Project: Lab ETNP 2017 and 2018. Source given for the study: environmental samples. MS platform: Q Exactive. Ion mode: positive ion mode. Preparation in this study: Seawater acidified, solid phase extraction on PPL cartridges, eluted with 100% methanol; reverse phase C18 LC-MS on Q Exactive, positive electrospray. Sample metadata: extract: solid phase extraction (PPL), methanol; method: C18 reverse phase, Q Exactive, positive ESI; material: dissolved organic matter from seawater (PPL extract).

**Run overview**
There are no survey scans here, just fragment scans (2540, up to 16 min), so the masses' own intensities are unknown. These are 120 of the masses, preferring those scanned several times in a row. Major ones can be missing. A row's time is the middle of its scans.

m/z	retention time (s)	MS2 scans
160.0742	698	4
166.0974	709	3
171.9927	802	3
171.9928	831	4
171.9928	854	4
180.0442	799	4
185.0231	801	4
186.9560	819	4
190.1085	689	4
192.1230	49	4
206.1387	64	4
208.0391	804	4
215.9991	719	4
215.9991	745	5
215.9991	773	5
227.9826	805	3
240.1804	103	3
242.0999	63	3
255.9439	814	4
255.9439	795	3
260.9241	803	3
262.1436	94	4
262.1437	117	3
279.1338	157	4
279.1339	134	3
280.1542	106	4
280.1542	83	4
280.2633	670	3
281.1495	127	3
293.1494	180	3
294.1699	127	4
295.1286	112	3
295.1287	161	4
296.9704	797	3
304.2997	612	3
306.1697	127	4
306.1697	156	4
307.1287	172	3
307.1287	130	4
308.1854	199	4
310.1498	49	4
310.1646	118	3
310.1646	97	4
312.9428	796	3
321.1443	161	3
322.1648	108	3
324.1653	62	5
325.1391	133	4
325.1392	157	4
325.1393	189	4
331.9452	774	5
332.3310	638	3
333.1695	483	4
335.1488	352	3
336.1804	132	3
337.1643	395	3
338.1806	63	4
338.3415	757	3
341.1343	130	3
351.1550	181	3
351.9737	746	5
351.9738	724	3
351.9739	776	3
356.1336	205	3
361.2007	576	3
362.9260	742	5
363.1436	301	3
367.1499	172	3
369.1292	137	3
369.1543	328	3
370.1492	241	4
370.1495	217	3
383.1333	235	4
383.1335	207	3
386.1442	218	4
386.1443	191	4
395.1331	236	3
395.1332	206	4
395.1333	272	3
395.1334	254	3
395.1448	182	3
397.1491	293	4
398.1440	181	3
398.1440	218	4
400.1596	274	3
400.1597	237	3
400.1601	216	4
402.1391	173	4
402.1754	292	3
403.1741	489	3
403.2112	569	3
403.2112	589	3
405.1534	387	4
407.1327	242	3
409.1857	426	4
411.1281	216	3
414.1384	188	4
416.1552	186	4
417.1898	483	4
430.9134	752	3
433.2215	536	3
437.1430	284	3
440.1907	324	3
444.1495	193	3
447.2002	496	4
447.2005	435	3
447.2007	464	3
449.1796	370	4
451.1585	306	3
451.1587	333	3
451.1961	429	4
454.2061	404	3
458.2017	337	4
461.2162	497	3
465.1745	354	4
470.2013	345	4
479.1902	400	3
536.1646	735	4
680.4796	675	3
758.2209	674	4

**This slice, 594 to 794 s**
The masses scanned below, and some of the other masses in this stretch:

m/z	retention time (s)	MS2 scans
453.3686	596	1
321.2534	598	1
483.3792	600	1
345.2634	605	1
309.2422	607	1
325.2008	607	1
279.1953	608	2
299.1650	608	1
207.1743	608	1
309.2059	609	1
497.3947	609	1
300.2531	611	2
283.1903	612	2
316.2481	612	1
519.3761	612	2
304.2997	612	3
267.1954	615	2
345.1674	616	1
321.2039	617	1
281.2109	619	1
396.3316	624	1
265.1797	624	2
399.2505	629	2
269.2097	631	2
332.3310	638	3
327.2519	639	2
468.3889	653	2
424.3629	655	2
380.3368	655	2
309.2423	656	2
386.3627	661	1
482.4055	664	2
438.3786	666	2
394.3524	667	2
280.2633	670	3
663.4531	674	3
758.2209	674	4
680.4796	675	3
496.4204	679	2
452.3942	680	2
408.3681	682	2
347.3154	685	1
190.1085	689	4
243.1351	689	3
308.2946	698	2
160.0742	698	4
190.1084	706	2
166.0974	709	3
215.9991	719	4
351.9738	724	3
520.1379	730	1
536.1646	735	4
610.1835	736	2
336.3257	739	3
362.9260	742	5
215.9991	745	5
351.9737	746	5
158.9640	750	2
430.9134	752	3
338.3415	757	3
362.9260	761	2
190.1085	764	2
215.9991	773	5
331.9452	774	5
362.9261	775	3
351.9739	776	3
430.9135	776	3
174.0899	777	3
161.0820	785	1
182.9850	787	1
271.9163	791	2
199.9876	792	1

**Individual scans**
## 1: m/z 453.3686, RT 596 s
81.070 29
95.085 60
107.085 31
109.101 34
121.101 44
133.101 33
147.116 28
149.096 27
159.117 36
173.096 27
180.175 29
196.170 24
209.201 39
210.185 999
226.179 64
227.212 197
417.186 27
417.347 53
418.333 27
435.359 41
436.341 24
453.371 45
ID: Ion formula probably C26H49N2O4+.
Assigned peaks: m/z 95.085 C7H11+; m/z 121.101 C9H13+; m/z 210.185 C13H24NO+; m/z 226.179 C13H24NO2+; m/z 227.212 C13H27N2O+; m/z 417.347 C26H45N2O2+; m/z 435.359 C26H47N2O3+; m/z 453.371 C26H49N2O4+ precursor

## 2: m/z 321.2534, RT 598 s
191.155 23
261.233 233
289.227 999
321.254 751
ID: Ion C19H33N2O2+, likely [M+H]+ of C19H32N2O2; structure open.
Assigned peaks: m/z 261.233 C17H29N2+; m/z 289.227 C18H29N2O+; m/z 321.254 C19H33N2O2+ precursor

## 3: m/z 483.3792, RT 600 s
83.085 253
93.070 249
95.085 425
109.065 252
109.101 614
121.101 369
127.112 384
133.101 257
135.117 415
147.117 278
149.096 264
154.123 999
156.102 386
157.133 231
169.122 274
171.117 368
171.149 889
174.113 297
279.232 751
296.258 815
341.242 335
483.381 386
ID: Tentative formulas, best first: C27H51N2O5+, score 0.82. Under C27H51N2O5+: peaks explained: 296.258 C18H34NO2+, 279.232 C18H31O2+, 174.113 C8H16NO3+, 171.149 C9H19N2O+, 171.117 C13H15+, 169.122 C10H17O2+, 157.133 C8H17N2O+, 156.102 C8H14NO2+, 154.123 C9H16NO+, 149.096 C10H13O+, 147.117 C11H15+, 135.117 C10H15+, 133.101 C10H13+, 127.112 C8H15O+, 121.101 C9H13+, 109.101 C8H13+, 109.065 C7H9O+, 95.085 C7H11+, 93.070 C7H9+, 83.085 C6H11+. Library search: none.

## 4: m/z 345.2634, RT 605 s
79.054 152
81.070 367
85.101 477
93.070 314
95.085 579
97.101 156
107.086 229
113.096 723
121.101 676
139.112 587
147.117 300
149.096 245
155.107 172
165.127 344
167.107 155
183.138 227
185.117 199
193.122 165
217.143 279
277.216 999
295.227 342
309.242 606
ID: A weak lead: FA 18:1;O3 methyl ester, C19H36O5, [M+H]+.
Assigned peaks: m/z 79.054 C6H7+; m/z 81.070 C6H9+; m/z 85.101 C6H13+; m/z 93.070 C7H9+; m/z 95.085 C7H11+; m/z 97.101 C7H13+; m/z 107.086 C8H11+; m/z 113.096 C7H13O+; m/z 121.101 C9H13+; m/z 139.112 C9H15O+; m/z 147.117 C11H15+; m/z 149.096 C10H13O+; m/z 155.107 C9H15O2+; m/z 165.127 C11H17O+; m/z 167.107 C10H15O2+; m/z 183.138 C11H19O2+; m/z 185.117 C10H17O3+; m/z 217.143 C11H21O4+; m/z 277.216 C18H29O2+; m/z 295.227 C18H31O3+; m/z 309.242 C19H33O3+

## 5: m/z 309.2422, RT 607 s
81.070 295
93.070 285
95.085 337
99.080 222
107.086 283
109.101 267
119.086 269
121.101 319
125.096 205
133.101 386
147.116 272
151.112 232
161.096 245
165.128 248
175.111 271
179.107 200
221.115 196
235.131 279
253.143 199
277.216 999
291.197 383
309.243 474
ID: Appears at about the same time as scan 4, and together they fit one molecule, C19H36O5, as [M+H]+ there and [M+H-2H2O]+ here. That would make the ion C19H33O3+.
Assigned peaks: m/z 81.070 C6H9+; m/z 93.070 C7H9+; m/z 95.085 C7H11+; m/z 99.080 C6H11O+; m/z 107.086 C8H11+; m/z 109.101 C8H13+; m/z 119.086 C9H11+; m/z 121.101 C9H13+; m/z 125.096 C8H13O+; m/z 133.101 C10H13+; m/z 147.116 C11H15+; m/z 151.112 C10H15O+; m/z 161.096 C11H13O+; m/z 165.128 C11H17O+; m/z 179.107 C11H15O2+; m/z 277.216 C18H29O2+; m/z 309.243 C19H33O3+ precursor

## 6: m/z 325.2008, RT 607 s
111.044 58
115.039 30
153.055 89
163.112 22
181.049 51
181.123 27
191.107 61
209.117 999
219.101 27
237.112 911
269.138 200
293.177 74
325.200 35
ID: Ion C18H29O5+, likely [M+H]+ of C18H28O5; structure open.
Assigned peaks: m/z 111.044 C6H7O2+; m/z 153.055 C8H9O3+; m/z 181.049 C9H9O4+; m/z 191.107 C12H15O2+; m/z 209.117 C12H17O3+; m/z 237.112 C13H17O4+; m/z 269.138 C14H21O5+; m/z 325.200 C18H29O5+ precursor

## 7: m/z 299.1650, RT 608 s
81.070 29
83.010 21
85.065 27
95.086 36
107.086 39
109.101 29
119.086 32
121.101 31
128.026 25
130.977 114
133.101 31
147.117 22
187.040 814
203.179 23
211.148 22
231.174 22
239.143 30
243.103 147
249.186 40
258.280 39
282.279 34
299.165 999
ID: Ion formula probably C19H23O3+.

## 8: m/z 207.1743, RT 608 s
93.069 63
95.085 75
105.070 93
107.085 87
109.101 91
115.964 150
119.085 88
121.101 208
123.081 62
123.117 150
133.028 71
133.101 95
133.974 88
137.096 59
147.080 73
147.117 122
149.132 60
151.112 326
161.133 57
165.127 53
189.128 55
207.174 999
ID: Ion C14H23O+, likely [M+H]+ of C14H22O; structure open.
Assigned peaks: m/z 93.069 C7H9+; m/z 95.085 C7H11+; m/z 105.070 C8H9+; m/z 107.085 C8H11+; m/z 109.101 C8H13+; m/z 119.085 C9H11+; m/z 121.101 C9H13+; m/z 123.081 C8H11O+; m/z 123.117 C9H15+; m/z 133.101 C10H13+; m/z 137.096 C9H13O+; m/z 147.117 C11H15+; m/z 149.132 C11H17+; m/z 151.112 C10H15O+; m/z 161.133 C12H17+; m/z 165.127 C11H17O+; m/z 207.174 C14H23O+ precursor

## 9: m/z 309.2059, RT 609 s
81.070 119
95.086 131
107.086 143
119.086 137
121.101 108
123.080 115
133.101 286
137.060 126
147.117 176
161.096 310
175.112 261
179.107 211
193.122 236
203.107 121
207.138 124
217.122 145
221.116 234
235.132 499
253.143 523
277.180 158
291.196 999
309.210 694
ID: Losses from the precursor: H2O to 291.196, CH4O to 277.180, C4H8 to 253.143. Fragments with one fitting formula: 147.117 C11H15+, 137.060 C8H9O2+, 133.101 C10H13+, 123.080 C8H11O+, 121.101 C9H13+, 119.086 C9H11+, 107.086 C8H11+, 95.086 C7H11+, 81.070 C6H9+. Formula: undetermined. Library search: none.

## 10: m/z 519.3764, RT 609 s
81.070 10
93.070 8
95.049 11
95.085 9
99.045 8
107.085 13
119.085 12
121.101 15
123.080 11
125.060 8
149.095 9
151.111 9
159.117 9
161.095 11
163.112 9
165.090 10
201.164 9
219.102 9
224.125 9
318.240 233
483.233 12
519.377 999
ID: Ion formula probably C28H52N2NaO5+. This ion alone may not settle the call.
Assigned peaks: m/z 81.070 C6H9+; m/z 95.049 C6H7O+; m/z 107.085 C8H11+; m/z 119.085 C9H11+; m/z 121.101 C9H13+; m/z 123.080 C8H11O+; m/z 149.095 C10H13O+; m/z 161.095 C11H13O+; m/z 165.090 C10H13O2+; m/z 318.240 C18H33NNaO2+; m/z 519.377 C28H52N2NaO5+ precursor

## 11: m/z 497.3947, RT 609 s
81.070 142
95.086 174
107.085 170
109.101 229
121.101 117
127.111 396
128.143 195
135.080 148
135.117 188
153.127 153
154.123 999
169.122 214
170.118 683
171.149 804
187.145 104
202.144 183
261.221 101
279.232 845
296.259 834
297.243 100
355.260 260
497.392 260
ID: Composition C28H53N2O5+; not identified further.
Assigned peaks: m/z 81.070 C6H9+; m/z 95.086 C7H11+; m/z 107.085 C8H11+; m/z 109.101 C8H13+; m/z 121.101 C9H13+; m/z 127.111 C8H15O+; m/z 128.143 C8H18N+; m/z 135.080 C9H11O+; m/z 135.117 C10H15+; m/z 153.127 C10H17O+; m/z 154.123 C9H16NO+; m/z 169.122 C10H17O2+; m/z 170.118 C9H16NO2+; m/z 171.149 C9H19N2O+; m/z 202.144 C10H20NO3+; m/z 261.221 C18H29O+; m/z 279.232 C18H31O2+; m/z 296.259 C18H34NO2+; m/z 297.243 C18H33O3+; m/z 355.260 C19H35N2O4+; m/z 497.392 C28H53N2O5+ precursor

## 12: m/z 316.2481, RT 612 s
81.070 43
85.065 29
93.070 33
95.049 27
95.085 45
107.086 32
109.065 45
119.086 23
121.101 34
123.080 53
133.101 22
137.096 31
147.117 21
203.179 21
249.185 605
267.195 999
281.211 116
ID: Composition C17H34NO4+; not identified further.
Assigned peaks: m/z 81.070 C6H9+; m/z 95.085 C7H11+; m/z 109.065 C7H9O+; m/z 123.080 C8H11O+; m/z 249.185 C16H25O2+; m/z 267.195 C16H27O3+; m/z 281.211 C17H29O3+

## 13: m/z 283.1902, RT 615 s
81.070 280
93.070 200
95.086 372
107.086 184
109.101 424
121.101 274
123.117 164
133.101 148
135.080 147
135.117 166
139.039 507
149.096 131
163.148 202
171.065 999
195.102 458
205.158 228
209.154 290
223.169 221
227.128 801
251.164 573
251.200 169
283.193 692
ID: Losses from the precursor: CH4O to 251.164, C4H8 to 227.128, C2H4O2 to 223.169. Tentative formulas, best first: C16H27O4+, score 0.87. If right, neutral C16H26O4, [M+H]+. Under C16H27O4+: fragments: 251.164 C15H23O3+, 227.128 C12H19O4+, 223.169 C14H23O2+, 209.154 C13H21O2+, 205.158 C14H21O+, 195.102 C11H15O3+, 171.065 C8H11O4+, 163.148 C12H19+, 149.096 C10H13O+, 139.039 C7H7O3+, 135.117 C10H15+, 135.080 C9H11O+, 133.101 C10H13+, 123.117 C9H15+, 121.101 C9H13+, 109.101 C8H13+, 107.086 C8H11+, 95.086 C7H11+, 93.070 C7H9+, 81.070 C6H9+. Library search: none. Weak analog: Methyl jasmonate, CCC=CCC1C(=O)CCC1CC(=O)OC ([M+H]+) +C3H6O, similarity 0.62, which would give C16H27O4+.

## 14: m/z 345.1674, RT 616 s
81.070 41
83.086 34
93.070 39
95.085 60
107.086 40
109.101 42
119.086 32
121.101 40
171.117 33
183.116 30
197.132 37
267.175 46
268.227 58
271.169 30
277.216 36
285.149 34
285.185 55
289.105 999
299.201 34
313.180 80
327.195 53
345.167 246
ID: Ion C18H26NaO5+, likely [M+Na]+ of C18H26O5; structure open. This ion alone may not settle the call.
Assigned peaks: m/z 81.070 C6H9+; m/z 95.085 C7H11+; m/z 107.086 C8H11+; m/z 109.101 C8H13+; m/z 121.101 C9H13+; m/z 289.105 C14H18NaO5+; m/z 345.167 C18H26NaO5+ precursor

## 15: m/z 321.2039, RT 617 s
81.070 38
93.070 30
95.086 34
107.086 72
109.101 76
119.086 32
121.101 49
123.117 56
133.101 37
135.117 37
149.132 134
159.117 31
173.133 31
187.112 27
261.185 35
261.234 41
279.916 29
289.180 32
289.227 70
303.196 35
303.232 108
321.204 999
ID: Ion formula probably C17H30NaO4+. This ion alone may not settle the call.
Assigned peaks: m/z 81.070 C6H9+; m/z 93.070 C7H9+; m/z 95.086 C7H11+; m/z 107.086 C8H11+; m/z 109.101 C8H13+; m/z 119.086 C9H11+; m/z 121.101 C9H13+; m/z 123.117 C9H15+; m/z 133.101 C10H13+; m/z 135.117 C10H15+; m/z 149.132 C11H17+; m/z 159.117 C12H15+; m/z 173.133 C13H17+; m/z 261.185 C17H25O2+; m/z 321.204 C17H30NaO4+ precursor

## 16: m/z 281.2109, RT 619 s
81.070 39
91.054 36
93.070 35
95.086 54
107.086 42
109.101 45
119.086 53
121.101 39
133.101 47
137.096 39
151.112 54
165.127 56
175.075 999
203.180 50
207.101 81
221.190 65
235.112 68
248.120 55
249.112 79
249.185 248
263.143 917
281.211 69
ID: Ion formula probably C17H29O3+. Some main peaks are unassigned, so the spectrum may be mixed.

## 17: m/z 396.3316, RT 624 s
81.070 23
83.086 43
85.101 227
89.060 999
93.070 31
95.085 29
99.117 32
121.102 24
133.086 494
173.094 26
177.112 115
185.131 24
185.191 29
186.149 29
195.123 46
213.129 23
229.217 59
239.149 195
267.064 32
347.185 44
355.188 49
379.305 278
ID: Ion C20H46NO6+, likely [M+NH4]+ of C20H42O6; structure open. Class: Organooxygen compounds.
Ranked candidates for C20H42O6 [M+NH4]+: 2-[2-[2-[2-(2-decoxyethoxy)ethoxy]ethoxy]ethoxy]ethanol, CCCCCCCCCCOCCOCCOCCOCCOCCO: 0.52; CCCCC(C)CCCCOCCOCCOCCOCCOCCO: 0.06; CCCCCCC(C)CCOCCOCCOCCOCCOCCO: 0.05; CC(C)CCCCCCCOCCOCCOCCOCCOCCO: 0.04; CCCCCC(C)CCCOCCOCCOCCOCCOCCO: 0.04; something else: 0.29
Assigned peaks: m/z 83.086 C6H11+; m/z 85.101 C6H13+; m/z 89.060 C4H9O2+; m/z 133.086 C6H13O3+; m/z 177.112 C8H17O4+; m/z 195.123 C8H19O5+; m/z 239.149 C10H23O6+; m/z 379.305 C20H43O6+

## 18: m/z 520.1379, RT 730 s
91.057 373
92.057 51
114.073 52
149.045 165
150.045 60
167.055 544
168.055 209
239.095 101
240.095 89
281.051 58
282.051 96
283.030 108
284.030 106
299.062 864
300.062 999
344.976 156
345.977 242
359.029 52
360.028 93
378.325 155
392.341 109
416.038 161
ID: Likely siloxane background ion.

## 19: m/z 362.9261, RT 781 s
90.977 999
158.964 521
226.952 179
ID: Likely salt cluster ion.

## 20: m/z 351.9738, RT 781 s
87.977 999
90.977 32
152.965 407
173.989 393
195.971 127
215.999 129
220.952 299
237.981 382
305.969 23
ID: Likely inorganic or metal-containing ion.

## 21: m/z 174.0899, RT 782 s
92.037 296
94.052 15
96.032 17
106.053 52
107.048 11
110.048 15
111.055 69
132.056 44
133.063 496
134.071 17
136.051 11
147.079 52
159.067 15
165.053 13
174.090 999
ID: Losses from the precursor: HCN to 147.079. Fragments with one fitting formula: 132.056 C7H6N3+. Formula: undetermined. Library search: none.

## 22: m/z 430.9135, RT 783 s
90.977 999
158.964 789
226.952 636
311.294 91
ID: Likely salt cluster ion.

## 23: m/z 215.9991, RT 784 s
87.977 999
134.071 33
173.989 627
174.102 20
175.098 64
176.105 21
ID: Likely inorganic or metal-containing ion. This scan alone may not settle the call.

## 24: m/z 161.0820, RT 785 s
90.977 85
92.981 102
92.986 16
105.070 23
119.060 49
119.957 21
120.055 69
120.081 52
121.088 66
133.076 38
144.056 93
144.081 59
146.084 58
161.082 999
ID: Composition C8H9N4+; not identified further.

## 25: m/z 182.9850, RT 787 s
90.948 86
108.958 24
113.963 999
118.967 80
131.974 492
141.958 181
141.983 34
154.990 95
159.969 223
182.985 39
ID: Likely inorganic or metal-containing ion.

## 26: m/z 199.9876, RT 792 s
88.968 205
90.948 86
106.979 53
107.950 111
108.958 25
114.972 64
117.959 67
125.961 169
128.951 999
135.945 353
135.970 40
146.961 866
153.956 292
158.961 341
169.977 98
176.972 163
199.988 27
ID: Likely inorganic or metal-containing ion.

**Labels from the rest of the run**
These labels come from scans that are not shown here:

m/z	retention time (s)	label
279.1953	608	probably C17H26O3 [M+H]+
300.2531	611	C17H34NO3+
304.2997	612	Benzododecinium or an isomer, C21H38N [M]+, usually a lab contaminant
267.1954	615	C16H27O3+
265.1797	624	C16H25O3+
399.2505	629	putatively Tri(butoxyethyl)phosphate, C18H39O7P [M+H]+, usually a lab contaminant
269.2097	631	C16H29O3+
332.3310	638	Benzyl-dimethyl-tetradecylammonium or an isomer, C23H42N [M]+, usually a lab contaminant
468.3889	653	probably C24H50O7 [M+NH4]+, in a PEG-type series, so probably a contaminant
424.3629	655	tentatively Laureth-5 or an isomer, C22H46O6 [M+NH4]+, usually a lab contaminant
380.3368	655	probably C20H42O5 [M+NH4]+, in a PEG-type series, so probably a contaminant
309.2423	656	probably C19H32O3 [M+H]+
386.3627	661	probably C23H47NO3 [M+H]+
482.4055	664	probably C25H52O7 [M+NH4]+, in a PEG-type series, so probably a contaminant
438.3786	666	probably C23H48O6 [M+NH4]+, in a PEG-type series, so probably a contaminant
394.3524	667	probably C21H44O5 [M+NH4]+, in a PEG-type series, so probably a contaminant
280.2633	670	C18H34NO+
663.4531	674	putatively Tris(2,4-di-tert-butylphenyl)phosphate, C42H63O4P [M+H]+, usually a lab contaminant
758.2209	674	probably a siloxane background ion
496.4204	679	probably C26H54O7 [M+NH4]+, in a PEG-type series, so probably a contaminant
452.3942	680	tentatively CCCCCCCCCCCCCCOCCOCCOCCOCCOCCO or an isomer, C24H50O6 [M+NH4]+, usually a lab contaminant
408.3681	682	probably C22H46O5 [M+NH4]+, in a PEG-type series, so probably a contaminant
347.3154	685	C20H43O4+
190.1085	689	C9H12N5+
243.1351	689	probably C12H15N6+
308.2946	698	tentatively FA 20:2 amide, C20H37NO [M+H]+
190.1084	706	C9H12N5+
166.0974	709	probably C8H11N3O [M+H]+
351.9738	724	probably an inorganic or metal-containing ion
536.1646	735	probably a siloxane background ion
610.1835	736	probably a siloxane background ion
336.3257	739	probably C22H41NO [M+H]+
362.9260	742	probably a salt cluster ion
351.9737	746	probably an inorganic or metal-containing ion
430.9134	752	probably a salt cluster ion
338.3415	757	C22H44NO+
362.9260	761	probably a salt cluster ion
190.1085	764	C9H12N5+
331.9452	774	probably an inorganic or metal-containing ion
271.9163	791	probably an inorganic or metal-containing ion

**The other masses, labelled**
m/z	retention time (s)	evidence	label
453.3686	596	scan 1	tentatively C26H49N2O4+
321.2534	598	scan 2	probably C19H32N2O2 [M+H]+
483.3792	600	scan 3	not assigned
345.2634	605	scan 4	tentatively FA 18:1;O3 methyl ester, C19H36O5 [M+H]+
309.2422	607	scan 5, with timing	probably [M+H-2H2O]+ of the molecule that gives 345.2634 (tentatively FA 18:1;O3 methyl ester)
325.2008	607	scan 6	probably C18H28O5 [M+H]+
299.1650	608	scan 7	tentatively C19H23O3+
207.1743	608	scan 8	probably C14H22O [M+H]+
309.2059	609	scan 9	not assigned
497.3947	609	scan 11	C28H53N2O5+
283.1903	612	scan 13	not assigned
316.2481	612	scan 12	C17H34NO4+
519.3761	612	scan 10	tentatively C28H52N2NaO5+
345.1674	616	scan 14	probably C18H26O5 [M+Na]+
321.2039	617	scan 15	tentatively C17H30NaO4+
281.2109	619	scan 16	tentatively C17H29O3+ (the spectrum may be mixed)
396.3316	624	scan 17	probably C20H42O6 [M+NH4]+, in a PEG-type series, so probably a contaminant
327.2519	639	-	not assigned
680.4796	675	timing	probably [M+NH4]+ of the molecule that gives 663.4531 (putatively Tris(2,4-di-tert-butylphenyl)phosphate), usually a lab contaminant
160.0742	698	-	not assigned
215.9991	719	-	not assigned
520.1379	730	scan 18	probably a siloxane background ion
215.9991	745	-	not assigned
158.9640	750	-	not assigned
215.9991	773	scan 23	probably an inorganic or metal-containing ion
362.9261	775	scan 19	probably a salt cluster ion
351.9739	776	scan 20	probably an inorganic or metal-containing ion
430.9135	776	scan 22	probably a salt cluster ion
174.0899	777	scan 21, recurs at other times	not assigned (perhaps background, or a peak's tail)
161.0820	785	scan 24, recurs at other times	probably C8H9N4+ (perhaps background, or a peak's tail)
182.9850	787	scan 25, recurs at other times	probably an inorganic or metal-containing ion (perhaps background, or a peak's tail)
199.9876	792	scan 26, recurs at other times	probably an inorganic or metal-containing ion (perhaps background, or a peak's tail)

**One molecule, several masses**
- At 605 s, 2 masses probably come from one molecule, tentatively FA 18:1;O3 methyl ester (C19H36O5): 345.2634 [M+H]+ and 309.2422 [M+H-2H2O]+.
- At 674 s, 2 masses probably come from one molecule, putatively Tris(2,4-di-tert-butylphenyl)phosphate (C42H63O4P), usually a lab contaminant: 663.4531 [M+H]+ and 680.4796 [M+NH4]+.